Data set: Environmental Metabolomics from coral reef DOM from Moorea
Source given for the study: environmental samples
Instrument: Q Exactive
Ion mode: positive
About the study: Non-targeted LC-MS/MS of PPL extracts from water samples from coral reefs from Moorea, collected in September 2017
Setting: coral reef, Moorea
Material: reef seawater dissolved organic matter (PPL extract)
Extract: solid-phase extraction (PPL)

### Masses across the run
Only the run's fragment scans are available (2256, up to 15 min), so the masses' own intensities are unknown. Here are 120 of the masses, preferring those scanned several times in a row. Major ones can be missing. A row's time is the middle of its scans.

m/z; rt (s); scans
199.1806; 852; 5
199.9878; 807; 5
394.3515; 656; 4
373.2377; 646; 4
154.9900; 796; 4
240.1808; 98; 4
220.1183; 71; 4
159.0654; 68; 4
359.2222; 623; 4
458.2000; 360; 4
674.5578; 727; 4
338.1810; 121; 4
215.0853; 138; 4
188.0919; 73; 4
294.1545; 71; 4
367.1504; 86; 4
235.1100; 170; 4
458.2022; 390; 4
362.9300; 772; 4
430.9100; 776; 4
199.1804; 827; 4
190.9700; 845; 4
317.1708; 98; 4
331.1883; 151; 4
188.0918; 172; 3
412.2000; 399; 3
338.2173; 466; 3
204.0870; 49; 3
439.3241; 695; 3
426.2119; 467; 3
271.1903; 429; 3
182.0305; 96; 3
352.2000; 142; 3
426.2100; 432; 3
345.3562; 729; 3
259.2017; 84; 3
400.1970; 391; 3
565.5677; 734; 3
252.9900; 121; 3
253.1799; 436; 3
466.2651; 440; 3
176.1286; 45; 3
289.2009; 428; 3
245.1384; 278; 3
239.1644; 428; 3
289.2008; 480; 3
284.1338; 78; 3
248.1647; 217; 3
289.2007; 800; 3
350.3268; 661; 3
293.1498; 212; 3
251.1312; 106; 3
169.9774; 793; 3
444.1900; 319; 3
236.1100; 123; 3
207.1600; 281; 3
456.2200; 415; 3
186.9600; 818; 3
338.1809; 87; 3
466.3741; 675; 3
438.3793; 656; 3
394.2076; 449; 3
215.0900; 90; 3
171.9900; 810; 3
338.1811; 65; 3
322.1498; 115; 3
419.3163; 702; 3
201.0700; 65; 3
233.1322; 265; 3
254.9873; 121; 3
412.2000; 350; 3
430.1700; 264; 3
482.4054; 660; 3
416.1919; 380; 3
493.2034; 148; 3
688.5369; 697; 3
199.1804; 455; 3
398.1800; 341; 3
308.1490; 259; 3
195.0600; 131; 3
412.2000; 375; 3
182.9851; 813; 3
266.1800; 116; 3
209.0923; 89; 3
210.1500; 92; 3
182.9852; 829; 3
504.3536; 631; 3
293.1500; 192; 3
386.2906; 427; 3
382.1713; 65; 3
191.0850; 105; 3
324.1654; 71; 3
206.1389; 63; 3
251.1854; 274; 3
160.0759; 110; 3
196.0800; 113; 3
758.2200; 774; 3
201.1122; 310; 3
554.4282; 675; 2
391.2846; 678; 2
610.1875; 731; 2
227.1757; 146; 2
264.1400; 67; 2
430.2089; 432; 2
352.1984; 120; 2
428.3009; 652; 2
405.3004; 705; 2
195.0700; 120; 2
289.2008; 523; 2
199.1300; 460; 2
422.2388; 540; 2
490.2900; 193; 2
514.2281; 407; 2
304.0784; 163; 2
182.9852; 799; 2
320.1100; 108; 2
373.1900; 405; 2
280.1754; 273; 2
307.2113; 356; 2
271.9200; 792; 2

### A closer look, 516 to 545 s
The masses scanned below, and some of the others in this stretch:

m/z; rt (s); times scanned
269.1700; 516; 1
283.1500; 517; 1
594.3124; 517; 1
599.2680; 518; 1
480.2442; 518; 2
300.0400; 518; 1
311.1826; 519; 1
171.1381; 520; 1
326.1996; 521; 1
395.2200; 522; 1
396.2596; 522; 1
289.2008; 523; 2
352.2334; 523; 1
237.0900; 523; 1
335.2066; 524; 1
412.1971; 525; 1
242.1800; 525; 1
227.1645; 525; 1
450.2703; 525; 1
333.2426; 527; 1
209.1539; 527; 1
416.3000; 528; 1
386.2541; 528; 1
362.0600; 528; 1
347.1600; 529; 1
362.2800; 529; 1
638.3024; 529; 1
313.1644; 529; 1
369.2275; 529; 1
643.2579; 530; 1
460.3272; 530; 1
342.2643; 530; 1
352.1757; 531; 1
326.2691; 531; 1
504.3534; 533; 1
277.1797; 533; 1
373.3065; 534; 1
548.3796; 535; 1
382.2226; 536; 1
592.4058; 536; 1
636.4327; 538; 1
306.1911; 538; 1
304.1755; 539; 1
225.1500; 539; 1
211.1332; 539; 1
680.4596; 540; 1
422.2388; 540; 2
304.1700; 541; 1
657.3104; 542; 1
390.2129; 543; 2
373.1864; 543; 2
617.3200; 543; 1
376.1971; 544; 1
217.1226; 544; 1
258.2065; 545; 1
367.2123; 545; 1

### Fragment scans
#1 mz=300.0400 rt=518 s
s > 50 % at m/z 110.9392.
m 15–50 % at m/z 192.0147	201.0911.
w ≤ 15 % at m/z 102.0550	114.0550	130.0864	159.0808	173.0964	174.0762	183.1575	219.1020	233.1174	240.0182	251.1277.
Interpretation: Mass differences fit C2H4O2 to 240.0182. Fragments with one fitting formula: 130.0864 C6H12NO2+, 114.0550 C5H8NO2+, 102.0550 C4H8NO2+.

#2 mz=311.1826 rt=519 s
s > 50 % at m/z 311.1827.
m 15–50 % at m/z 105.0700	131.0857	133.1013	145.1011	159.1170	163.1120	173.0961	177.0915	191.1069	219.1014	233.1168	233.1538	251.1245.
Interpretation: Ion formula C15H28NaO5+; adduct and structure open. This ion alone may not settle the call. Estimated probability 0.98.
Assigned peaks:
m/z 311.1827 C15H28NaO5+ precursor
m/z 251.1245 C12H20NaO4+ loss of C3H8O
m/z 233.1538 C15H21O2+
m/z 191.1069 C12H15O2+
m/z 173.0961 C12H13O+
m/z 163.1120 C11H15O+
m/z 159.1170 C12H15+
m/z 145.1011 C11H13+
m/z 133.1013 C10H13+
m/z 131.0857 C10H11+
m/z 105.0700 C8H9+

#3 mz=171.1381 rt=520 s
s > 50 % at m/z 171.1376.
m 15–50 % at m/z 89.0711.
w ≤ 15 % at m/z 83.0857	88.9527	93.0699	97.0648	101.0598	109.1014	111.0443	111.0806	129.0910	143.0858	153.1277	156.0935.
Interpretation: C10H19O2+; most likely C10H18O2 as [M+H]+. No structure assigned.

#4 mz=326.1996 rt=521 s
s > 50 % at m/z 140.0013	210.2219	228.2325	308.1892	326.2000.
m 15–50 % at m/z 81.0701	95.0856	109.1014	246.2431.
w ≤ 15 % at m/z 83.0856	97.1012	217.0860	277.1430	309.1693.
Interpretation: C14H32NO5S+; most likely C14H31NO5S as [M+H]+. No structure assigned. Estimated probability 0.94.
Assigned peaks:
m/z 326.2000 C14H32NO5S+ precursor
m/z 308.1892 C14H30NO4S+ loss of H2O
m/z 246.2431 C14H32NO2+ loss of SO3
m/z 228.2325 C14H30NO+ loss of H2O4S
m/z 140.0013 C2H6NO4S+
m/z 109.1014 C8H13+
m/z 97.1012 C7H13+
m/z 95.0856 C7H11+
m/z 83.0856 C6H11+
m/z 81.0701 C6H9+
Ranked candidates for C14H31NO5S [M+H]+:
CCCCCCCCCCCC(O)C(N)COS(=O)(=O)O (in silico): 0.14
other: 0.86

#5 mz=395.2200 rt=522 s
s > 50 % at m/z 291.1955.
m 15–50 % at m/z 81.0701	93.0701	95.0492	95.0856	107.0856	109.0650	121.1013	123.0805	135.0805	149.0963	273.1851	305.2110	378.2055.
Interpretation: Fragments with one fitting formula: 149.0963 C10H13O+, 135.0805 C9H11O+, 123.0805 C8H11O+, 121.1013 C9H13+, 109.0650 C7H9O+, 107.0856 C8H11+, 95.0856 C7H11+, 95.0492 C6H7O+, 93.0701 C7H9+, 81.0701 C6H9+.

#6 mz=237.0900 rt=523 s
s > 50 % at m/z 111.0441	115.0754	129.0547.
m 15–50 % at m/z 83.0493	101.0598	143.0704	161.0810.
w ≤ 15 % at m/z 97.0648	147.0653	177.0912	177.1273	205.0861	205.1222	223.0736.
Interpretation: Tentative composition C10H18ClO4+. Estimated probability 0.64.
Assigned peaks:
m/z 223.0736 C9H16ClO4+ loss of CH2
m/z 161.0810 C7H13O4+ loss of C3H5Cl
m/z 147.0653 C6H11O4+ loss of C4H7Cl
m/z 143.0704 C7H11O3+ loss of C3H7ClO
m/z 129.0547 C6H9O3+
m/z 115.0754 C6H11O2+
m/z 111.0441 C6H7O2+
m/z 101.0598 C5H9O2+
m/z 97.0648 C6H9O+
m/z 83.0493 C5H7O+

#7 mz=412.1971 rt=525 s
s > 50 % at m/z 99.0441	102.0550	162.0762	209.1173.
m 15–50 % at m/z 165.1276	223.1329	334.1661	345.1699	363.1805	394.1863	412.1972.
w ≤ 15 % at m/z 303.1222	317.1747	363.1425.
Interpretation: Tentative composition C20H30NO8+. The call may need more than this one scan. Estimated probability 0.52.
Assigned peaks:
m/z 412.1972 C20H30NO8+ precursor
m/z 394.1863 C20H28NO7+ loss of H2O
m/z 334.1661 C18H24NO5+ loss of C2H6O3
m/z 317.1747 C19H25O4+ loss of CH5NO4
m/z 303.1222 C17H19O5+
m/z 223.1329 C13H19O3+
m/z 209.1173 C12H17O3+
m/z 165.1276 C11H17O+
m/z 162.0762 C6H12NO4+
m/z 99.0441 C5H7O2+

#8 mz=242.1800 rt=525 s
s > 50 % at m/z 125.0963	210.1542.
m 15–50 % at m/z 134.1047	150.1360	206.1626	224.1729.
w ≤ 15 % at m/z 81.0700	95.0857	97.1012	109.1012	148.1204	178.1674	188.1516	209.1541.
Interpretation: Mass differences fit CH4O to 210.1542.

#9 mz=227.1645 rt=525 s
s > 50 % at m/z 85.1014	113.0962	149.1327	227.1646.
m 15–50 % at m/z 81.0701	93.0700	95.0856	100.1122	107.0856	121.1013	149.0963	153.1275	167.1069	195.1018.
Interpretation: C13H23O3+; most likely C13H22O3 as [M+H]+. No structure assigned. Estimated probability 0.78.
Assigned peaks:
m/z 227.1646 C13H23O3+ precursor
m/z 167.1069 C10H15O2+ loss of C3H8O
m/z 153.1275 C10H17O+ loss of C3H6O2
m/z 149.1327 C11H17+ loss of C2H6O3
m/z 149.0963 C10H13O+
m/z 121.1013 C9H13+
m/z 113.0962 C7H13O+
m/z 107.0856 C8H11+
m/z 95.0856 C7H11+
m/z 93.0700 C7H9+
m/z 85.1014 C6H13+
m/z 81.0701 C6H9+

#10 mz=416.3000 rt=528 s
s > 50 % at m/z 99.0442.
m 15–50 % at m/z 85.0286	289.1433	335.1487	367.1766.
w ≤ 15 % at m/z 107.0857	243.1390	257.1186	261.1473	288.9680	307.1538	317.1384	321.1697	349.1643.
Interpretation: Tentative composition C22H42NO6+. This scan alone may not settle the call. Some main peaks are unassigned, so the spectrum may be mixed.

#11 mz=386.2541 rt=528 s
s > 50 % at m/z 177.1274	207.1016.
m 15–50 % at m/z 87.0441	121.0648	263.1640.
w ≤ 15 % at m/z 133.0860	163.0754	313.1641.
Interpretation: [M+NH4]+ of C20H32O6, probably Cc1cc(CCC(=O)OCCOCCOCCO)cc(C(C)(C)C)c1O. Estimated probability 0.80. Likely class: Benzene and substituted derivatives.
Assigned peaks:
m/z 313.1641 C16H25O6+ loss of C4H11N
m/z 207.1016 C12H15O3+
m/z 177.1274 C12H17O+
m/z 163.0754 C10H11O2+
m/z 121.0648 C8H9O+
m/z 87.0441 C4H7O2+
Ranked candidates for C20H32O6 [M+NH4]+:
Cc1cc(CCC(=O)OCCOCCOCCO)cc(C(C)(C)C)c1O: 0.80
other: 0.20

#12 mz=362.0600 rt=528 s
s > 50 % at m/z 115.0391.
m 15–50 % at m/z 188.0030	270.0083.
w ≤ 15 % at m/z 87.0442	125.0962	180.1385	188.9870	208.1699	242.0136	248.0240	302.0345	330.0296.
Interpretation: Fragments with one fitting formula: 115.0391 C5H7O3+, 87.0442 C4H7O2+. Tentative formulas, best first: C13H11F3N3O6+ 0.32.

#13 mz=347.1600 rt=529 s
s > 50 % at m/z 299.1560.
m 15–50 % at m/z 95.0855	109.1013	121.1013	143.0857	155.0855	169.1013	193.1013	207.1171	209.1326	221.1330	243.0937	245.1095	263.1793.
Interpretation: Mass differences fit CH4S to 299.1560. Fragments with one fitting formula: 169.1013 C13H13+, 155.0855 C12H11+, 143.0857 C11H11+, 121.1013 C9H13+, 109.1013 C8H13+, 95.0855 C7H11+. Tentative formulas, best first: C21H28ClS+ 0.09.

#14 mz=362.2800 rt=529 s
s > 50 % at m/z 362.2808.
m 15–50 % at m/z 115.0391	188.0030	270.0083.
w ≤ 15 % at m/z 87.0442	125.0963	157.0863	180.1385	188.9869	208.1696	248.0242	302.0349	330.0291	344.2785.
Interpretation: Fragments with one fitting formula: 157.0863 C8H13O3+, 125.0963 C8H13O+, 115.0391 C5H7O3+, 87.0442 C4H7O2+.

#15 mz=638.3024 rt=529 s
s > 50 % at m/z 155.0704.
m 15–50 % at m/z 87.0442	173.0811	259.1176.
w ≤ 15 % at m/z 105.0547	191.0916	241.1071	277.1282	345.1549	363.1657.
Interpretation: [M+NH4]+ of C28H44O15, probably CC(O)CC(=O)OC(C)CC(=O)OC(C)CC(=O)OC(C)CC(=O)OC(C)CC(=O)OC(C)CC(=O)OC(C)CC(=O)O. Estimated probability 0.75. Likely class: Carboxylic acids and derivatives.
Assigned peaks:
m/z 363.1657 C16H27O9+
m/z 345.1549 C16H25O8+
m/z 277.1282 C12H21O7+
m/z 259.1176 C12H19O6+
m/z 241.1071 C12H17O5+
m/z 191.0916 C8H15O5+
m/z 173.0811 C8H13O4+
m/z 155.0704 C8H11O3+
m/z 105.0547 C4H9O3+
m/z 87.0442 C4H7O2+
Ranked candidates for C28H44O15 [M+NH4]+:
CC(O)CC(=O)OC(C)CC(=O)OC(C)CC(=O)OC(C)CC(=O)OC(C)CC(=O)OC(C)CC(=O)OC(C)CC(=O)O: 0.75
other: 0.25

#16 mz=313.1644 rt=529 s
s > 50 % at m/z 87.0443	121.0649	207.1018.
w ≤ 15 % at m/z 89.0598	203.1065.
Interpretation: C16H25O6+; most likely C16H24O6 as [M+H]+. No structure assigned. Estimated probability 0.83.
Assigned peaks:
m/z 207.1018 C12H15O3+
m/z 121.0649 C8H9O+
m/z 87.0443 C4H7O2+
Ranked candidates for C16H24O6 [M+H]+:
COc1ccc(CCC(=O)OCCOCCOCCO)cc1 (in silico): 0.16
other: 0.84

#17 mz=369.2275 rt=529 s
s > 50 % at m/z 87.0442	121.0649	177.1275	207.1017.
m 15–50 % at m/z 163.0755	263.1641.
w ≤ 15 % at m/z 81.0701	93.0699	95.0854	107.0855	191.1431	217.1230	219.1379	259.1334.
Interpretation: Elutes with scan 11, and together they fit one molecule, C20H32O6, as [M+NH4]+ there and [M+H]+ here. [M+H]+ of C20H32O6; best candidate, uncertain: Cc1cc(CCC(=O)OCCOCCOCCO)cc(C(C)(C)C)c1O. Estimated probability 0.69.
Assigned peaks:
m/z 263.1641 C16H23O3+
m/z 219.1379 C14H19O2+
m/z 207.1017 C12H15O3+
m/z 191.1431 C13H19O+
m/z 177.1275 C12H17O+
m/z 163.0755 C10H11O2+
m/z 121.0649 C8H9O+
m/z 107.0855 C8H11+
m/z 95.0854 C7H11+
m/z 93.0699 C7H9+
m/z 87.0442 C4H7O2+
m/z 81.0701 C6H9+
Ranked candidates for C20H32O6 [M+H]+:
Cc1cc(CCC(=O)OCCOCCOCCO)cc(C(C)(C)C)c1O: 0.69
other: 0.31

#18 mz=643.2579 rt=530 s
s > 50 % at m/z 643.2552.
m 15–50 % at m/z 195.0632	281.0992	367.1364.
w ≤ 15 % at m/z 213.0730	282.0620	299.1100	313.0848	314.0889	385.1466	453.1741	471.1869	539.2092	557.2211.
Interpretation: Appears at about the same time as scan 15, and together they fit one molecule, C28H44O15, as [M+NH4]+ there and [M+Na]+ here. [M+Na]+ of C28H44O15; best candidate, uncertain: CC(O)CC(=O)OC(C)CC(=O)OC(C)CC(=O)OC(C)CC(=O)OC(C)CC(=O)OC(C)CC(=O)OC(C)CC(=O)O. Estimated probability 0.51. Likely class: Carboxylic acids and derivatives.
Assigned peaks:
m/z 643.2552 C28H44NaO15+ precursor
m/z 539.2092 C24H36NaO12+
m/z 471.1869 C22H31O11+
m/z 385.1466 C16H26NaO9+
m/z 367.1364 C16H24NaO8+
m/z 299.1100 C12H20NaO7+
m/z 281.0992 C12H18NaO6+
m/z 213.0730 C8H14NaO5+
m/z 195.0632 C8H12NaO4+
Ranked candidates for C28H44O15 [M+Na]+:
CC(O)CC(=O)OC(C)CC(=O)OC(C)CC(=O)OC(C)CC(=O)OC(C)CC(=O)OC(C)CC(=O)OC(C)CC(=O)O: 0.51
other: 0.49

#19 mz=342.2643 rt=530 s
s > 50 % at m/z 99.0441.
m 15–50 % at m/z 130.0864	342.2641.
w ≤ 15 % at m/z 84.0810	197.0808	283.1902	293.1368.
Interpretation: C19H36NO4+; most likely C19H36NO4 as [M]+. No structure assigned. Estimated probability 0.84.
Assigned peaks:
m/z 342.2641 C19H36NO4+ precursor
m/z 283.1902 C16H27O4+ loss of C3H9N
m/z 130.0864 C6H12NO2+
m/z 99.0441 C5H7O2+
m/z 84.0810 C5H10N+
Ranked candidates for C19H36NO4 [M]+:
C=CCCCCCCCCC(=O)OC(CC[N+](C)(C)C)CC(=O)O (in silico): 0.16
other: 0.84

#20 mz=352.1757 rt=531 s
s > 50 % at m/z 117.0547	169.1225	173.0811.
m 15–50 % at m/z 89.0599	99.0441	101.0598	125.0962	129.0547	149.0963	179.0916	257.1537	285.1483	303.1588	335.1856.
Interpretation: C18H26NO6+; most likely C18H25NO6 as [M+H]+. No structure assigned. Estimated probability 0.76.
Assigned peaks:
m/z 257.1537 C17H21O2+ loss of CH5NO4
m/z 179.0916 C7H15O5+
m/z 173.0811 C8H13O4+
m/z 169.1225 C10H17O2+
m/z 149.0963 C10H13O+
m/z 129.0547 C6H9O3+
m/z 125.0962 C8H13O+
m/z 117.0547 C5H9O3+
m/z 101.0598 C5H9O2+
m/z 99.0441 C5H7O2+
m/z 89.0599 C4H9O2+
Ranked candidates for C18H25NO6 [M+H]+:
Anacrotine, CC=C1CC(C)C(C)(O)C(=O)OCC2=CCN3CC(O)C(OC1=O)C23: 0.38
other: 0.62

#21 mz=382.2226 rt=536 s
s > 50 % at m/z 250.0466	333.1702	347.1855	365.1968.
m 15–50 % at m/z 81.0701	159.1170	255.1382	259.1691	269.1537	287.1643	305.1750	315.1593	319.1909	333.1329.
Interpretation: C20H32NO6+; most likely C20H28O6 as [M+NH4]+. No structure assigned. Estimated probability 0.94.
Assigned peaks:
m/z 365.1968 C20H29O6+ loss of NH3
m/z 347.1855 C20H27O5+ loss of H2O + NH3
m/z 333.1702 C19H25O5+
m/z 319.1909 C19H27O4+ loss of CH5NO2
m/z 315.1593 C19H23O4+
m/z 305.1750 C18H25O4+ loss of C2H7NO2
m/z 287.1643 C18H23O3+
m/z 269.1537 C18H21O2+
m/z 259.1691 C17H23O2+
m/z 255.1382 C17H19O2+
m/z 159.1170 C12H15+
m/z 81.0701 C6H9+

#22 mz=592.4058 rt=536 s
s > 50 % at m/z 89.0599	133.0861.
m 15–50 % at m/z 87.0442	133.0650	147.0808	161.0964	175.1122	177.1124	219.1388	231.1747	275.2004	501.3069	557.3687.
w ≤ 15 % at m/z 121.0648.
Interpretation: C30H58NO10+; most likely C30H54O10 as [M+NH4]+. No structure assigned. Estimated probability 0.97.
Assigned peaks:
m/z 557.3687 C30H53O9+ loss of H2O + NH3
m/z 275.2004 C18H27O2+
m/z 231.1747 C16H23O+
m/z 219.1388 C14H19O2+
m/z 177.1124 C8H17O4+
m/z 175.1122 C12H15O+
m/z 161.0964 C11H13O+
m/z 147.0808 C10H11O+
m/z 133.0861 C6H13O3+
m/z 133.0650 C9H9O+
m/z 121.0648 C8H9O+
m/z 89.0599 C4H9O2+
m/z 87.0442 C4H7O2+

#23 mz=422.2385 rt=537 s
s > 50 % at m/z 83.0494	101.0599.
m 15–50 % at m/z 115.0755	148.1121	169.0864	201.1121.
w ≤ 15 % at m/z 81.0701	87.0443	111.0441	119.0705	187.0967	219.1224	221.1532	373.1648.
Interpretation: Tentative composition C19H36NO9+. Estimated probability 0.56.
Assigned peaks:
m/z 221.1532 C14H21O2+
m/z 219.1224 C10H19O5+
m/z 201.1121 C10H17O4+
m/z 187.0967 C9H15O4+
m/z 169.0864 C9H13O3+
m/z 119.0705 C5H11O3+
m/z 115.0755 C6H11O2+
m/z 111.0441 C6H7O2+
m/z 101.0599 C5H9O2+
m/z 87.0443 C4H7O2+
m/z 83.0494 C5H7O+
m/z 81.0701 C6H9+

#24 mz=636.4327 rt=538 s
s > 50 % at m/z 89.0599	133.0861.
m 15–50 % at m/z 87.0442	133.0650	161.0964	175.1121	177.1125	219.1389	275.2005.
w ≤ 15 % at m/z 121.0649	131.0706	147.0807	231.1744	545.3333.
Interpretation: C32H62NO11+; most likely C32H58O11 as [M+NH4]+. No structure assigned. Estimated probability 0.98.
Assigned peaks:
m/z 275.2005 C18H27O2+
m/z 231.1744 C16H23O+
m/z 219.1389 C14H19O2+
m/z 177.1125 C8H17O4+
m/z 175.1121 C12H15O+
m/z 161.0964 C11H13O+
m/z 147.0807 C10H11O+
m/z 133.0861 C6H13O3+
m/z 133.0650 C9H9O+
m/z 131.0706 C6H11O3+
m/z 121.0649 C8H9O+
m/z 89.0599 C4H9O2+
m/z 87.0442 C4H7O2+

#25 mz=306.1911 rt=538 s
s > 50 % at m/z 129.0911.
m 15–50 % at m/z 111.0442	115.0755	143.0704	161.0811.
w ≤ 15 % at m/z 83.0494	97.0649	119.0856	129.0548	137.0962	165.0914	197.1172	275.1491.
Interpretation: [M+NH4]+ of C14H24O6; a weak lead is 6-O-(6-methoxy-6-oxohexyl) 1-O-methyl hexanedioate, COC(=O)CCCCCOC(=O)CCCCC(=O)OC or something close to it. Estimated probability 0.51.
Assigned peaks:
m/z 275.1491 C13H23O6+ loss of CH5N
m/z 197.1172 C11H17O3+
m/z 165.0914 C10H13O2+
m/z 161.0811 C7H13O4+
m/z 143.0704 C7H11O3+
m/z 129.0911 C7H13O2+
m/z 129.0548 C6H9O3+
m/z 115.0755 C6H11O2+
m/z 111.0442 C6H7O2+
m/z 97.0649 C6H9O+
m/z 83.0494 C5H7O+
Ranked candidates for C14H24O6 [M+NH4]+:
6-O-(6-methoxy-6-oxohexyl) 1-O-methyl hexanedioate, COC(=O)CCCCCOC(=O)CCCCC(=O)OC: 0.27
other: 0.73

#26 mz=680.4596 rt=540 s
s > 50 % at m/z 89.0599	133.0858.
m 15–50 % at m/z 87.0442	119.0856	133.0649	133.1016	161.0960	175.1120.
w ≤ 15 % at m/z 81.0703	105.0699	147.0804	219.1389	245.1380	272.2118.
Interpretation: Fragments with one fitting formula: 133.1016 C10H13+, 133.0858 C6H13O3+, 119.0856 C9H11+, 105.0699 C8H9+, 89.0599 C4H9O2+, 87.0442 C4H7O2+, 81.0703 C6H9+. Possible markers: 133.0858 (polyethylene glycol unit), 89.0599 (polyethylene glycol unit).

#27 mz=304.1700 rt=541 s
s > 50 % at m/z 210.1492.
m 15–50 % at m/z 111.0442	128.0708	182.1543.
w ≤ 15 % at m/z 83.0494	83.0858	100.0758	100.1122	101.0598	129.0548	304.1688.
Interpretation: Fragments with one fitting formula: 128.0708 C6H10NO2+, 111.0442 C6H7O2+, 100.1122 C6H14N+, 100.0758 C5H10NO+, 83.0494 C5H7O+. Tentative formulas, best first: C13H26N3O3S+ 0.14.

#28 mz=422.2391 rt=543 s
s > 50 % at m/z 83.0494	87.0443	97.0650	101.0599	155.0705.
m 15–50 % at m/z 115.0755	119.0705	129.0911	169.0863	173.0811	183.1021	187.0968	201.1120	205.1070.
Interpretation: C19H36NO9+; most likely C19H32O9 as [M+NH4]+. No structure assigned. This scan alone may not settle the call. Estimated probability 0.85.
Assigned peaks:
m/z 205.1070 C9H17O5+
m/z 201.1120 C10H17O4+
m/z 187.0968 C9H15O4+
m/z 183.1021 C10H15O3+
m/z 173.0811 C8H13O4+
m/z 169.0863 C9H13O3+
m/z 155.0705 C8H11O3+
m/z 129.0911 C7H13O2+
m/z 119.0705 C5H11O3+
m/z 115.0755 C6H11O2+
m/z 101.0599 C5H9O2+
m/z 97.0650 C6H9O+
m/z 87.0443 C4H7O2+
m/z 83.0494 C5H7O+

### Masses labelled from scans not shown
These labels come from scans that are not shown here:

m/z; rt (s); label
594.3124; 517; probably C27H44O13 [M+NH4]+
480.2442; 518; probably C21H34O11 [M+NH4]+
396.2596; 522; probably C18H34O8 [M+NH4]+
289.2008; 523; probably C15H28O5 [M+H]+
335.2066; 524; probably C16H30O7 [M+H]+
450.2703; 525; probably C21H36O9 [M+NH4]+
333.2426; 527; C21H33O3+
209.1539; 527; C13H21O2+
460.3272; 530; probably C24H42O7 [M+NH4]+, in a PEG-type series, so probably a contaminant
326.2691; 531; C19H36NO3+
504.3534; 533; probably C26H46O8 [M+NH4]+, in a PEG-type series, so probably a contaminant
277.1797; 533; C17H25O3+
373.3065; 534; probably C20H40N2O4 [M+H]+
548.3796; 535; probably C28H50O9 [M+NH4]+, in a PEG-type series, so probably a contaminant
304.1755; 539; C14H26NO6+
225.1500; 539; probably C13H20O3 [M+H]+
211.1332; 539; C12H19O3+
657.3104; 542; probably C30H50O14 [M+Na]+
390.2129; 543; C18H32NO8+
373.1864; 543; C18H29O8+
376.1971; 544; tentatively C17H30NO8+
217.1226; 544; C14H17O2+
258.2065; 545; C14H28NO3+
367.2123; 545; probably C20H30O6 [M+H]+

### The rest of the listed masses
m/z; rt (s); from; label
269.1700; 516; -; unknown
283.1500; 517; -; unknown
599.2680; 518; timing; probably [M+Na]+ of the molecule that gives 594.3124 (C27H44O13)
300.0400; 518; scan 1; unknown
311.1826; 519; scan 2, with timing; probably [M+Na]+ of the molecule that gives 289.2008 (C15H28O5)
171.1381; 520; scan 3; probably C10H18O2 [M+H]+
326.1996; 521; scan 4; probably C14H31NO5S [M+H]+
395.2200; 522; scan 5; unknown
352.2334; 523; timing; probably [M+NH4]+ of the molecule that gives 335.2066 (C16H30O7)
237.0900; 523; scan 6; tentatively C10H18ClO4+
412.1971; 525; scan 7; tentatively C20H30NO8+
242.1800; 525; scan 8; unknown
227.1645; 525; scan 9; probably C13H22O3 [M+H]+
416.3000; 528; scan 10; tentatively C22H42NO6+ (the spectrum may be mixed), in a PEG-type series, so probably a contaminant
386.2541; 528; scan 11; likely Cc1cc(CCC(=O)OCCOCCOCCO)cc(C(C)(C)C)c1O, C20H32O6 [M+NH4]+, usually a lab contaminant
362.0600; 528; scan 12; unknown
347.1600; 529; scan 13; unknown
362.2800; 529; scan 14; unknown
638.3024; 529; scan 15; likely CC(O)CC(=O)OC(C)CC(=O)OC(C)CC(=O)OC(C)CC(=O)OC(C)CC(=O)OC(C)CC(=O)OC(C)CC(=O)O, C28H44O15 [M+NH4]+, usually a lab contaminant
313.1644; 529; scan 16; probably C16H24O6 [M+H]+
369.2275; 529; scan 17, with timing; probably [M+H]+ of the molecule that gives 386.2541 (likely Cc1cc(CCC(=O)OCCOCCOCCO)cc(C(C)(C)C)c1O), usually a lab contaminant
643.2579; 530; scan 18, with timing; probably [M+Na]+ of the molecule that gives 638.3024 (C28H44O15), usually a lab contaminant
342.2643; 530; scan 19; probably C19H36NO4 [M]+
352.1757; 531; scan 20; probably C18H25NO6 [M+H]+
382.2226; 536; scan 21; probably C20H28O6 [M+NH4]+
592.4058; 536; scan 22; probably C30H54O10 [M+NH4]+, in a PEG-type series, so probably a contaminant
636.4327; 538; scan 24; probably C32H58O11 [M+NH4]+, in a PEG-type series, so probably a contaminant
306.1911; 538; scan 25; tentatively 6-O-(6-methoxy-6-oxohexyl) 1-O-methyl hexanedioate or an isomer, C14H24O6 [M+NH4]+, usually a lab contaminant
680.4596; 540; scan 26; unknown
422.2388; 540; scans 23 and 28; probably C19H32O9 [M+NH4]+
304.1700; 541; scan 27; unknown
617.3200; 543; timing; probably [M+H-H2O]+ of the molecule that gives 657.3104 (C30H50O14)

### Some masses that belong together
- At 517 s, 2 masses probably come from one molecule, C27H44O13: 594.3124 [M+NH4]+ and 599.2680 [M+Na]+.
- At 523 s, 2 masses probably come from one molecule, C15H28O5: 289.2008 [M+H]+ and 311.1826 [M+Na]+.
- At 524 s, 2 masses probably come from one molecule, C16H30O7: 335.2066 [M+H]+ and 352.2334 [M+NH4]+.
- At 528 s, 2 masses probably come from one molecule, likely Cc1cc(CCC(=O)OCCOCCOCCO)cc(C(C)(C)C)c1O (C20H32O6), usually a lab contaminant: 386.2541 [M+NH4]+ and 369.2275 [M+H]+.
- At 529 s, 2 masses probably come from one molecule, likely CC(O)CC(=O)OC(C)CC(=O)OC(C)CC(=O)OC(C)CC(=O)OC(C)CC(=O)OC(C)CC(=O)OC(C)CC(=O)O (C28H44O15), usually a lab contaminant: 638.3024 [M+NH4]+ and 643.2579 [M+Na]+.
- At 542 s, 2 masses probably come from one molecule, C30H50O14: 657.3104 [M+Na]+ and 617.3200 [M+H-H2O]+.